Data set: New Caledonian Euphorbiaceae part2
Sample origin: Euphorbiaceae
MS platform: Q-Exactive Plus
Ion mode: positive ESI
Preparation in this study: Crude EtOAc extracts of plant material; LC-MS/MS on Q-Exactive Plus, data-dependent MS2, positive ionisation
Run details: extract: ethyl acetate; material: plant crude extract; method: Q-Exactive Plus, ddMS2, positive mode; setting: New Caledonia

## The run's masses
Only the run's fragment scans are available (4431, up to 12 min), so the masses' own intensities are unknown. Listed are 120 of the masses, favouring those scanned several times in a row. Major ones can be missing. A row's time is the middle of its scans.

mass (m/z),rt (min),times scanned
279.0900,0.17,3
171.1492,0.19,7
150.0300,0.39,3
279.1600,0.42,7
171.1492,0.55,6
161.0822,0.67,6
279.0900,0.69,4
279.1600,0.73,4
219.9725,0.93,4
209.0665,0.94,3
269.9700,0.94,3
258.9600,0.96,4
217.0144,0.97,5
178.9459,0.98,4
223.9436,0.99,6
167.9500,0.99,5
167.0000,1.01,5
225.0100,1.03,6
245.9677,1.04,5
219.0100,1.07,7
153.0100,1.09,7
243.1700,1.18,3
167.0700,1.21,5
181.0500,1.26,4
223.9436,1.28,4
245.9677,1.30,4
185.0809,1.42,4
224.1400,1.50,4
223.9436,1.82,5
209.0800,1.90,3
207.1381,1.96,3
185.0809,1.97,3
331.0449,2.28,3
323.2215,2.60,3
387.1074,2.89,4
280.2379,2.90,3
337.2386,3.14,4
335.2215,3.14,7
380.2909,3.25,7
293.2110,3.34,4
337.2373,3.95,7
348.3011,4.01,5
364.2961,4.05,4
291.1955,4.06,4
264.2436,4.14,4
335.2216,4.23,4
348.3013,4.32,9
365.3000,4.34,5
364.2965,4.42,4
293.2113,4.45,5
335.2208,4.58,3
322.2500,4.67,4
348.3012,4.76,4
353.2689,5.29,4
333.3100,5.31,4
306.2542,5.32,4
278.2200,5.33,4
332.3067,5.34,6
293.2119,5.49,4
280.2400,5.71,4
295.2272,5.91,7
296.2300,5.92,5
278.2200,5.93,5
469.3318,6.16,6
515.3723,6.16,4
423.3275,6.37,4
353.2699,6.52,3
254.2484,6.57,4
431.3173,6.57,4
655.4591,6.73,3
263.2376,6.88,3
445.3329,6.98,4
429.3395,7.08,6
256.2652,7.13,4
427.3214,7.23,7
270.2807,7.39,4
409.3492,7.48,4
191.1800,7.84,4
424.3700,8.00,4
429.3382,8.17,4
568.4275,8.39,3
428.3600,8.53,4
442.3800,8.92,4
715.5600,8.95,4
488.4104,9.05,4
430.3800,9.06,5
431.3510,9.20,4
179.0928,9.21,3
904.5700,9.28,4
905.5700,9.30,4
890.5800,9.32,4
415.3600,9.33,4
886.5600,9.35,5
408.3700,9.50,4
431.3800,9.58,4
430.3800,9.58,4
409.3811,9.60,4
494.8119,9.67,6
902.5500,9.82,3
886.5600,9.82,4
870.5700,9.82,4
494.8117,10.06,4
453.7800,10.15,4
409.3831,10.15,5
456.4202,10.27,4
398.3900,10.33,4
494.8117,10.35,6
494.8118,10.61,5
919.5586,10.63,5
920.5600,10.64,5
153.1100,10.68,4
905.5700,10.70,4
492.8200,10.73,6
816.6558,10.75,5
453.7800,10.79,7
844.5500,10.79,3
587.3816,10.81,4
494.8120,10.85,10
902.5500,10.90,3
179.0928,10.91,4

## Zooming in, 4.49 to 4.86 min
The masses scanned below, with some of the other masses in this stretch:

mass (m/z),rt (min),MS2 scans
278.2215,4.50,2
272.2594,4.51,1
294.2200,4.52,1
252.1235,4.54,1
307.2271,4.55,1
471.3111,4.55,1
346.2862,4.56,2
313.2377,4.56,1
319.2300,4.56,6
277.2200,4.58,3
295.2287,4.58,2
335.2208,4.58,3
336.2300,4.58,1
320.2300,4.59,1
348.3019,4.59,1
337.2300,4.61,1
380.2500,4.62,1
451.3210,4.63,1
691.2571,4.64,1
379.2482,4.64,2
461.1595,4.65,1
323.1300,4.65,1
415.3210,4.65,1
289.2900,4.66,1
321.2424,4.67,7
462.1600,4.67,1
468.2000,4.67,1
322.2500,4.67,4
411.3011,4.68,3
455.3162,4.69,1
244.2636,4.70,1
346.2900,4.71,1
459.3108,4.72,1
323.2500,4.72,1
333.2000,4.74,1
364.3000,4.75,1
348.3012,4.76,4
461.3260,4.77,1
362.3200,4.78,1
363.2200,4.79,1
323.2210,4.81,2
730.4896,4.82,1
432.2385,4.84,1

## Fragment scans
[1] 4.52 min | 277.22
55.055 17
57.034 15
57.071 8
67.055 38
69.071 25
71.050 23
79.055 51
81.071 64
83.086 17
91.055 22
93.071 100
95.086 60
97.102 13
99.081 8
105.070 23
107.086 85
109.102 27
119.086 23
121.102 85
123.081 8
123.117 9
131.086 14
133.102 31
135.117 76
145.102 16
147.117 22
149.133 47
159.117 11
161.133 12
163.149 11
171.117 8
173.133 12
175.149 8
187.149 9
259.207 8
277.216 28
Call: Fragments with one fitting formula: 71.050 C4H7O+, 69.071 C5H9+, 67.055 C5H7+, 57.071 C4H9+, 57.034 C3H5O+, 55.055 C4H7+.

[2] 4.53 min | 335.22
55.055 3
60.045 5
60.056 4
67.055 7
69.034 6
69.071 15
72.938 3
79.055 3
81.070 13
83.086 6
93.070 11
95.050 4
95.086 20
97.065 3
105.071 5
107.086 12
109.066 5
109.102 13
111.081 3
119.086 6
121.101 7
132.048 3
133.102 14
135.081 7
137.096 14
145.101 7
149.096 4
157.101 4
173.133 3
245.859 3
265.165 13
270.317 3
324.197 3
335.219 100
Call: Fragments with one fitting formula: 173.133 C13H17+, 157.101 C12H13+, 119.086 C9H11+, 111.081 C7H11O+, 109.102 C8H13+, 109.066 C7H9O+, 107.086 C8H11+, 105.071 C8H9+, 95.086 C7H11+, 93.070 C7H9+, 83.086 C6H11+, 81.070 C6H9+, 79.055 C6H7+, 69.071 C5H9+, 69.034 C4H5O+, 67.055 C5H7+, 60.045 C2H6NO+, 55.055 C4H7+.

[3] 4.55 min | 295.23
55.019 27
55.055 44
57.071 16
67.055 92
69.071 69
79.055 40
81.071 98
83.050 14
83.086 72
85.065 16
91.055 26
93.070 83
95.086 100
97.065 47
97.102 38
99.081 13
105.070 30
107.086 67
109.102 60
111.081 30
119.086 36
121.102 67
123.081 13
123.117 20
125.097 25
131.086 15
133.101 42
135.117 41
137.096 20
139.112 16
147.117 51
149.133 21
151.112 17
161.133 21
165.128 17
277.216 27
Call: Fragments with one fitting formula: 95.086 C7H11+, 93.070 C7H9+, 91.055 C7H7+, 83.086 C6H11+, 81.071 C6H9+, 79.055 C6H7+, 69.071 C5H9+, 67.055 C5H7+, 57.071 C4H9+, 55.055 C4H7+, 55.019 C3H3O+.

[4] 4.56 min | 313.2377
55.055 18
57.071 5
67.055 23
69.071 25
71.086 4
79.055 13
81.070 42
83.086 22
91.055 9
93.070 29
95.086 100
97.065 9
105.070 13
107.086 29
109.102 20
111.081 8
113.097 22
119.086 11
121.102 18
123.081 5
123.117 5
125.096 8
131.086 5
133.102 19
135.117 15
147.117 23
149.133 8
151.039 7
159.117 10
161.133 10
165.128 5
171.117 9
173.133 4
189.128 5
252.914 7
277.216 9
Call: C18H32O4, [M+H]+: FA 18:2;O2 or an isomer (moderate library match). Only the carbons, unsaturation and extra oxygens of the chain are known. (fatty acid).
Peaks: 55.055 C4H7+; 67.055 C5H7+; 69.071 C5H9+; 81.070 C6H9+; 83.086 C6H11+; 93.070 C7H9+; 95.086 C7H11+; 105.070 C8H9+; 107.086 C8H11+; 109.102 C8H13+; 111.081 C7H11O+; 131.086 C10H11+; 171.117 C13H15+

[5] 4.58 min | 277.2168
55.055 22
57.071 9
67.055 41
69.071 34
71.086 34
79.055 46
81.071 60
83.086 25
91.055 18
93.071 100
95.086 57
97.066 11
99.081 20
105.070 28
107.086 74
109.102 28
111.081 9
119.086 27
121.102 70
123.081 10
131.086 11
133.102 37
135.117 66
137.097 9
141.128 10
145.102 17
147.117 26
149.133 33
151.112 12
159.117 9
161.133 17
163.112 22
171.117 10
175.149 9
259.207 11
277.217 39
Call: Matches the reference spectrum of FA 18:4: C18H28O2, ion [M+H]+.
Peaks: 55.055 C4H7+; 57.071 C4H9+; 67.055 C5H7+; 69.071 C5H9+; 71.086 C5H11+; 79.055 C6H7+; 81.071 C6H9+; 83.086 C6H11+; 91.055 C7H7+; 93.071 C7H9+; 95.086 C7H11+; 97.066 C6H9O+; 99.081 C6H11O+; 105.070 C8H9+; 107.086 C8H11+; 109.102 C8H13+; 111.081 C7H11O+; 119.086 C9H11+; 131.086 C10H11+; 137.097 C9H13O+; 151.112 C10H15O+; 163.112 C11H15O+; 175.149 C13H19+; 259.207 C18H27O+ (H2O lost); 277.217 C18H29O2+ (precursor)

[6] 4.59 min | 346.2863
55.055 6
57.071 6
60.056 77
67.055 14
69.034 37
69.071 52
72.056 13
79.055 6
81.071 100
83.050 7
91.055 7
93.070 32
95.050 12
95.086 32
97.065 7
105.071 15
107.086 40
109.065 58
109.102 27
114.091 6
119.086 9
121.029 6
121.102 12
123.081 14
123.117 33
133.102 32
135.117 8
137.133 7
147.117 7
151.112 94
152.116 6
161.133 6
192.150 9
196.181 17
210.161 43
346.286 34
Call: Fragments with one fitting formula: 137.133 C10H17+, 119.086 C9H11+, 109.102 C8H13+, 107.086 C8H11+, 105.071 C8H9+, 97.065 C6H9O+, 95.086 C7H11+, 93.070 C7H9+, 91.055 C7H7+, 81.071 C6H9+, 79.055 C6H7+, 69.071 C5H9+, 69.034 C4H5O+, 67.055 C5H7+, 57.071 C4H9+, 55.055 C4H7+.

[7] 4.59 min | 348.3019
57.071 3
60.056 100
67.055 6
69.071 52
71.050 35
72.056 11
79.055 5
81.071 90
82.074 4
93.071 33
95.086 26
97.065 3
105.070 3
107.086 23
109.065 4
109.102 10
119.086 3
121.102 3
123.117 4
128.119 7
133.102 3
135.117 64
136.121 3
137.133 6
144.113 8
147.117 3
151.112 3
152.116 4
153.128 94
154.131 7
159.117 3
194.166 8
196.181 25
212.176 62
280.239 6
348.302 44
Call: Fragments with one fitting formula: 137.133 C10H17+, 109.102 C8H13+, 107.086 C8H11+, 95.086 C7H11+, 93.071 C7H9+, 81.071 C6H9+, 79.055 C6H7+, 71.050 C4H7O+, 69.071 C5H9+, 67.055 C5H7+.

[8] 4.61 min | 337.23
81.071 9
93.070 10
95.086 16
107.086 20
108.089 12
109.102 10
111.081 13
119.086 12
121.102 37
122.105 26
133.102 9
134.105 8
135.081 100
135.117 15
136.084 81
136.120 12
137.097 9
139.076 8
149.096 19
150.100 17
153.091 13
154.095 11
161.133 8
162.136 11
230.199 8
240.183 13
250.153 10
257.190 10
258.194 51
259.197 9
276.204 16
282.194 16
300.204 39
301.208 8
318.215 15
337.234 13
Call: Fragments with one fitting formula: 119.086 C9H11+, 109.102 C8H13+, 107.086 C8H11+, 95.086 C7H11+, 93.070 C7H9+, 81.071 C6H9+.

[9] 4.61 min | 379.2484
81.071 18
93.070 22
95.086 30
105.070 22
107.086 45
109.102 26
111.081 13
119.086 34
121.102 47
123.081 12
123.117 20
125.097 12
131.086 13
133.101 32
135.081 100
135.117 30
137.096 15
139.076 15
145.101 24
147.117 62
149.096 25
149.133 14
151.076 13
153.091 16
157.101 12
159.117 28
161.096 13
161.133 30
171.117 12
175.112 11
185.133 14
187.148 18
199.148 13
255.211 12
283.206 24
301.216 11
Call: Tentative: 5-[5-(acetyloxymethyl)-1,2,4a-trimethyl-7-oxo-3,4,8,8a-tetrahydro-2H-naphthalen-1-yl]-3-methylpentanoic acid (C22H34O5, [M+H]+), C(CC(C)CC(=O)O)C1(C)C(C)CCC2(C)C(COC(C)=O)=CC(=O)CC21, or a close isomer. Belongs to Lipids and lipid-like molecules / Prenol lipids.
Peaks: 81.071 C6H9+; 93.070 C7H9+; 95.086 C7H11+; 105.070 C8H9+; 107.086 C8H11+; 109.102 C8H13+; 119.086 C9H11+; 123.081 C8H11O+; 131.086 C10H11+; 135.081 C9H11O+; 149.096 C10H13O+; 157.101 C12H13+; 161.096 C11H13O+; 171.117 C13H15+; 175.112 C12H15O+; 185.133 C14H17+; 187.148 C14H19+; 199.148 C15H19+; 301.216 C20H29O2+ (C2H6O3 lost)

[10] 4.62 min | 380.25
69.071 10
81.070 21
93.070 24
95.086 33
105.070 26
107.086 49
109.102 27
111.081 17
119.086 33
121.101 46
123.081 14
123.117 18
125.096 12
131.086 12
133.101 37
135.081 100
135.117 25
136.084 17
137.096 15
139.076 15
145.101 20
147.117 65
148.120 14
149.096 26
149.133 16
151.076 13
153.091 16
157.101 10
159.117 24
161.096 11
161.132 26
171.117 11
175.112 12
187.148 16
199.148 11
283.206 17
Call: Best ion formula, uncertain: C22H35O5+. The selected precursor is its M+1 isotope peak.

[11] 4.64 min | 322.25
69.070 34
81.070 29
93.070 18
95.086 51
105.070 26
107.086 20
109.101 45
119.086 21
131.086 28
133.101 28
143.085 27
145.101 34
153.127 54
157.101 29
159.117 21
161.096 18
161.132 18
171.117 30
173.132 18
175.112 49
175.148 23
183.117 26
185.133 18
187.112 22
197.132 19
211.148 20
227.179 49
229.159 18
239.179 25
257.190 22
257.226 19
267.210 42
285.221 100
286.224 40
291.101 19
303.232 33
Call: Fragments with one fitting formula: 173.132 C13H17+, 171.117 C13H15+, 157.101 C12H13+, 143.085 C11H11+, 131.086 C10H11+, 119.086 C9H11+, 109.101 C8H13+, 107.086 C8H11+, 105.070 C8H9+, 95.086 C7H11+, 93.070 C7H9+, 81.070 C6H9+, 69.070 C5H9+.

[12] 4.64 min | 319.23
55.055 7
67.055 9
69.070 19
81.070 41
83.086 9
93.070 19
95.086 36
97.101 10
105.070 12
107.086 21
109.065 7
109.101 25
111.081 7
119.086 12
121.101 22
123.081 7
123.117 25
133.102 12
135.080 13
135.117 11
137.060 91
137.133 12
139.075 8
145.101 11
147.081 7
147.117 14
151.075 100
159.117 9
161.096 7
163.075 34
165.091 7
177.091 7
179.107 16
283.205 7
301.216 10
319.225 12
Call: Fragments with one fitting formula: 119.086 C9H11+, 109.101 C8H13+, 107.086 C8H11+, 105.070 C8H9+, 97.101 C7H13+, 95.086 C7H11+, 93.070 C7H9+, 83.086 C6H11+, 81.070 C6H9+, 69.070 C5H9+, 67.055 C5H7+, 55.055 C4H7+.

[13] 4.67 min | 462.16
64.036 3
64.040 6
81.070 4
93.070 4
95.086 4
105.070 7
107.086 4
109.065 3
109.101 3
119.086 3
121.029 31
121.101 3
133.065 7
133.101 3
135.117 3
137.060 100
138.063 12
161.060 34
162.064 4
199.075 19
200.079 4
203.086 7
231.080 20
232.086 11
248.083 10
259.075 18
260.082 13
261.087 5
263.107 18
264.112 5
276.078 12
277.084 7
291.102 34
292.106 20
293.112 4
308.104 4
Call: Best ion formula, uncertain: C27H25O7+. The selected precursor is its M+1 isotope peak.

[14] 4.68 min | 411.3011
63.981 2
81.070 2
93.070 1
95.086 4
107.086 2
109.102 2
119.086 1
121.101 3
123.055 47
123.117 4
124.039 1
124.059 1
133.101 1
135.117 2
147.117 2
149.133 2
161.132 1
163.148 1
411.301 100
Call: Fragments with one fitting formula: 95.086 C7H11+.

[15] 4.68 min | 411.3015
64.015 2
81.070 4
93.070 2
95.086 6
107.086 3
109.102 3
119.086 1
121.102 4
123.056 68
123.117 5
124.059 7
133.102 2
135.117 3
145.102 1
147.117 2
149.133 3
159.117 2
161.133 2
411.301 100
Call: Fragments with one fitting formula: 109.102 C8H13+, 95.086 C7H11+, 81.070 C6H9+.

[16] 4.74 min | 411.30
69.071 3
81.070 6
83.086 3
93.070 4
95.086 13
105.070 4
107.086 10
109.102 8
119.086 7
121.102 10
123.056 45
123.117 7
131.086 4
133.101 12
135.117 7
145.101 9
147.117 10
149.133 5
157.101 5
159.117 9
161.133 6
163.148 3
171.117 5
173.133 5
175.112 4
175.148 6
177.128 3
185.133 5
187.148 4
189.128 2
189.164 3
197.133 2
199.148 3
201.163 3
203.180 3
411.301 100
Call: Fragments with one fitting formula: 173.133 C13H17+, 163.148 C12H19+, 157.101 C12H13+, 131.086 C10H11+, 119.086 C9H11+, 109.102 C8H13+, 107.086 C8H11+, 105.070 C8H9+, 95.086 C7H11+, 93.070 C7H9+, 83.086 C6H11+, 81.070 C6H9+, 69.071 C5H9+.

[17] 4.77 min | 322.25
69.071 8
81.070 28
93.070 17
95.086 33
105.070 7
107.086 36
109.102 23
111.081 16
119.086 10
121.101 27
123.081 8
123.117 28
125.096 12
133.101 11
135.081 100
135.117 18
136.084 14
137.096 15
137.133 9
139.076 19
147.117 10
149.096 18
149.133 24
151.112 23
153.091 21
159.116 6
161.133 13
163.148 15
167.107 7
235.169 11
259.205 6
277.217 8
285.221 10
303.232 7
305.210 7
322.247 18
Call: Fragments with one fitting formula: 163.148 C12H19+, 137.133 C10H17+, 119.086 C9H11+, 109.102 C8H13+, 107.086 C8H11+, 105.070 C8H9+, 95.086 C7H11+, 93.070 C7H9+, 81.070 C6H9+, 69.071 C5H9+.

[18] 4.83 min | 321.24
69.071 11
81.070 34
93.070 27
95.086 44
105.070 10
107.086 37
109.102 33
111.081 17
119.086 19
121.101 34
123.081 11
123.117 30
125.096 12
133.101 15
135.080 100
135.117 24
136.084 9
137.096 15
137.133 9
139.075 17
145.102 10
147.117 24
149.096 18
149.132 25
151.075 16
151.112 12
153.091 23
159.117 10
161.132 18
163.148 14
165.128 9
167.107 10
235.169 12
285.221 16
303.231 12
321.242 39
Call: Formula C20H32O3, ion [M+H]+. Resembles 5-(1,2,4a,5-tetramethyl-7-oxo-3,4,8,8a-tetrahydro-2H-naphthalen-1-yl)-3-methylpentanoic acid (C1CC2(C)C(C)=CC(=O)CC2C(C)(CCC(C)CC(=O)O)C1C) but not peak for peak; possibly an isomer. Belongs to Lipids and lipid-like molecules > Prenol lipids.
Peaks: 69.071 C5H9+; 81.070 C6H9+; 93.070 C7H9+; 95.086 C7H11+; 105.070 C8H9+; 107.086 C8H11+; 109.102 C8H13+; 119.086 C9H11+; 123.081 C8H11O+; 135.080 C9H11O+; 137.096 C9H13O+; 137.133 C10H17+; 149.096 C10H13O+; 151.112 C10H15O+; 163.148 C12H19+; 165.128 C11H17O+; 285.221 C20H29O+ (2 H2O lost); 303.231 C20H31O2+ (H2O lost); 321.242 C20H33O3+ (precursor)

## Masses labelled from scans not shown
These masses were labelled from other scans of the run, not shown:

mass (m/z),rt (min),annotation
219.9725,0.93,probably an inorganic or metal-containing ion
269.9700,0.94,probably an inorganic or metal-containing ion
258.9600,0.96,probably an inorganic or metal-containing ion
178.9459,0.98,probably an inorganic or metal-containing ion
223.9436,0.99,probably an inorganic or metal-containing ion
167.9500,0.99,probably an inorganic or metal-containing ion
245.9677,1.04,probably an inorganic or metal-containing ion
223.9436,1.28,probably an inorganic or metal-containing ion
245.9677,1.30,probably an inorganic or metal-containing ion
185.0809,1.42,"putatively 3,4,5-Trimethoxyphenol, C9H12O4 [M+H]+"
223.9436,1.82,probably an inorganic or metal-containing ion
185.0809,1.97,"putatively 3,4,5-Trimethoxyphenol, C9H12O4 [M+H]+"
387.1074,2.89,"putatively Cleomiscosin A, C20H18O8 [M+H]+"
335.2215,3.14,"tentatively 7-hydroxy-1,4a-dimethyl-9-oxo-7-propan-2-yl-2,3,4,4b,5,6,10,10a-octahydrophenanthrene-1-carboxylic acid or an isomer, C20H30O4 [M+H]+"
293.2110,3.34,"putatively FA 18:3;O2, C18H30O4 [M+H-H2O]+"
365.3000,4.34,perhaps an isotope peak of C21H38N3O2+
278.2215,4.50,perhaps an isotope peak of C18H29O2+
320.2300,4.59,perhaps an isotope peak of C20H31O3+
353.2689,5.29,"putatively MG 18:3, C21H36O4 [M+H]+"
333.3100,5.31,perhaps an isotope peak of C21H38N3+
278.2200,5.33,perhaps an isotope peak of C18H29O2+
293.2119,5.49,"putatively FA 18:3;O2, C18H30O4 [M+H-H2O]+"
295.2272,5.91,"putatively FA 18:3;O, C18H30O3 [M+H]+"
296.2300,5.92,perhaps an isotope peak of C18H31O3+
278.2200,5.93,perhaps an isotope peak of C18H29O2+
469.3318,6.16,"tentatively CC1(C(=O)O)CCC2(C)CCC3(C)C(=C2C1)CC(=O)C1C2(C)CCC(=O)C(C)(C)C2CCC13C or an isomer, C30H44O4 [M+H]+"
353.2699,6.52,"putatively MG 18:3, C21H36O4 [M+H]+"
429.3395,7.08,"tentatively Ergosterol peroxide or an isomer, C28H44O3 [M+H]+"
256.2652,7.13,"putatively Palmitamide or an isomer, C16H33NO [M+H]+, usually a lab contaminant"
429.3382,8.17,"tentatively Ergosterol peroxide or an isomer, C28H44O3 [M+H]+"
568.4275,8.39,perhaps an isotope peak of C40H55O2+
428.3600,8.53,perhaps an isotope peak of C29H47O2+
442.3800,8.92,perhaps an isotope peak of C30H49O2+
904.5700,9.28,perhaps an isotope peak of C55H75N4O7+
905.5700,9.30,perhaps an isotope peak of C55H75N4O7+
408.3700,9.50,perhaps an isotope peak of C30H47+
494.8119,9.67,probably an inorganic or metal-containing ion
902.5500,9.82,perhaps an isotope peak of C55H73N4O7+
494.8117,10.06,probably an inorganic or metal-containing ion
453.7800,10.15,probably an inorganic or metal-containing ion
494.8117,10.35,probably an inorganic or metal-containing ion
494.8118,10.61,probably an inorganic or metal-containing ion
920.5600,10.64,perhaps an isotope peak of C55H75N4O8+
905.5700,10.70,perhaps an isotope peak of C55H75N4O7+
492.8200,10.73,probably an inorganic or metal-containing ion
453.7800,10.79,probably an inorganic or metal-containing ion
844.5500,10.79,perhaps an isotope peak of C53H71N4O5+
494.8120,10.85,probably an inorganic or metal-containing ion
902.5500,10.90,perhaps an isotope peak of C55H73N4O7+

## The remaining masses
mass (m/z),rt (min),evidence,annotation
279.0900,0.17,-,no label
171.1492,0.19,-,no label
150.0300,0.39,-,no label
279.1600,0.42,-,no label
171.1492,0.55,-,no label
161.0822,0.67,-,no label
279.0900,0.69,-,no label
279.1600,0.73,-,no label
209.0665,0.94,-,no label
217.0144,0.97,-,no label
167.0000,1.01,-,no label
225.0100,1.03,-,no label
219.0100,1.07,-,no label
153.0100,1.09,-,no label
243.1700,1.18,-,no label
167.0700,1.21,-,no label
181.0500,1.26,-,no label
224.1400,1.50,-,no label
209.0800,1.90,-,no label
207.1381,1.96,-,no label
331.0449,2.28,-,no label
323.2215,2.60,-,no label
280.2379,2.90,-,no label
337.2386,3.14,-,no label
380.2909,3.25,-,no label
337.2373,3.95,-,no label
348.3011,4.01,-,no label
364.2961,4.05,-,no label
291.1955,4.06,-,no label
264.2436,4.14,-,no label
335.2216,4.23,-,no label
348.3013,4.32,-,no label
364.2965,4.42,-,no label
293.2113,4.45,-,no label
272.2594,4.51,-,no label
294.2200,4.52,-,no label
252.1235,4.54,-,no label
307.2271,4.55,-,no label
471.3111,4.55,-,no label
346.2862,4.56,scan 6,no label
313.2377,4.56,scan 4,"tentatively FA 18:2;O2 or an isomer, C18H32O4 [M+H]+"
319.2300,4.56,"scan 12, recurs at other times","no label (perhaps background, or a peak's tail)"
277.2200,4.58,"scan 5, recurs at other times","putatively FA 18:4, C18H28O2 [M+H]+ (perhaps background, or a peak's tail)"
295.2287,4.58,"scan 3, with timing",probably [M+H-H2O]+ of the molecule that gives 313.2377 (tentatively FA 18:2;O2 or an isomer)
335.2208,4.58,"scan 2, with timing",probably [M+Na]+ of the molecule that gives 313.2377 (tentatively FA 18:2;O2 or an isomer)
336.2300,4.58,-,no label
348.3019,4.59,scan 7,no label
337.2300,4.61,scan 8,no label
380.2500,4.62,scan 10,perhaps an isotope peak of C22H35O5+
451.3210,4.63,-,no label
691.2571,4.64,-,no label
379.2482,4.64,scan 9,"tentatively 5-[5-(acetyloxymethyl)-1,2,4a-trimethyl-7-oxo-3,4,8,8a-tetrahydro-2H-naphthalen-1-yl]-3-methylpentanoic acid or an isomer, C22H34O5 [M+H]+"
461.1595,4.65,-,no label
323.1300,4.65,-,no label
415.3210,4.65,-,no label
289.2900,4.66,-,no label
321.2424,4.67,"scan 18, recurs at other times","tentatively 5-(1,2,4a,5-tetramethyl-7-oxo-3,4,8,8a-tetrahydro-2H-naphthalen-1-yl)-3-methylpentanoic acid or an isomer, C20H32O3 [M+H]+ (perhaps background, or a peak's tail)"
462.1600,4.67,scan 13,perhaps an isotope peak of C27H25O7+
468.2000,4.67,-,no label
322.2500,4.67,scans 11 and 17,no label
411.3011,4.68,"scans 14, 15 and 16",no label
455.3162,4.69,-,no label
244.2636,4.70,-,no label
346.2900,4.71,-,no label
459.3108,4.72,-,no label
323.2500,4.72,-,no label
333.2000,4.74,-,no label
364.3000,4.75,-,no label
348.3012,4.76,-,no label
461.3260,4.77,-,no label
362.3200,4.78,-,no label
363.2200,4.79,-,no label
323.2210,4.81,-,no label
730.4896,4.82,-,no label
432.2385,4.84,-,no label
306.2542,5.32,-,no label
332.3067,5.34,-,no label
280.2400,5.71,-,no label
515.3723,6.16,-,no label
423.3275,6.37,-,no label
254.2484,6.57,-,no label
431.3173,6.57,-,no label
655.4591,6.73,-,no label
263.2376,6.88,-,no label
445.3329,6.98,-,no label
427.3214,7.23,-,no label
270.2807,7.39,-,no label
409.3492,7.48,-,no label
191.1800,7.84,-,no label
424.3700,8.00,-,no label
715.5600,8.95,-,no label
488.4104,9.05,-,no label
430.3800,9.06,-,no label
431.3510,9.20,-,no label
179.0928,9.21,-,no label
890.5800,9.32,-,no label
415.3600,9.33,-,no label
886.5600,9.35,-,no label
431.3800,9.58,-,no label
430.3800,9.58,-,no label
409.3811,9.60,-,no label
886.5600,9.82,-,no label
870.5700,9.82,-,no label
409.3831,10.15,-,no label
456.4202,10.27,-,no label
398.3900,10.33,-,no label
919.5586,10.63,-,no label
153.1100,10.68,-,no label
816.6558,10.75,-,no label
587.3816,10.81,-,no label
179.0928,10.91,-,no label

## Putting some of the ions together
- At 4.56 min, 3 masses probably come from one molecule, tentatively FA 18:2;O2 or an isomer (C18H32O4): 313.2377 [M+H]+, 335.2208 [M+Na]+ and 295.2287 [M+H-H2O]+.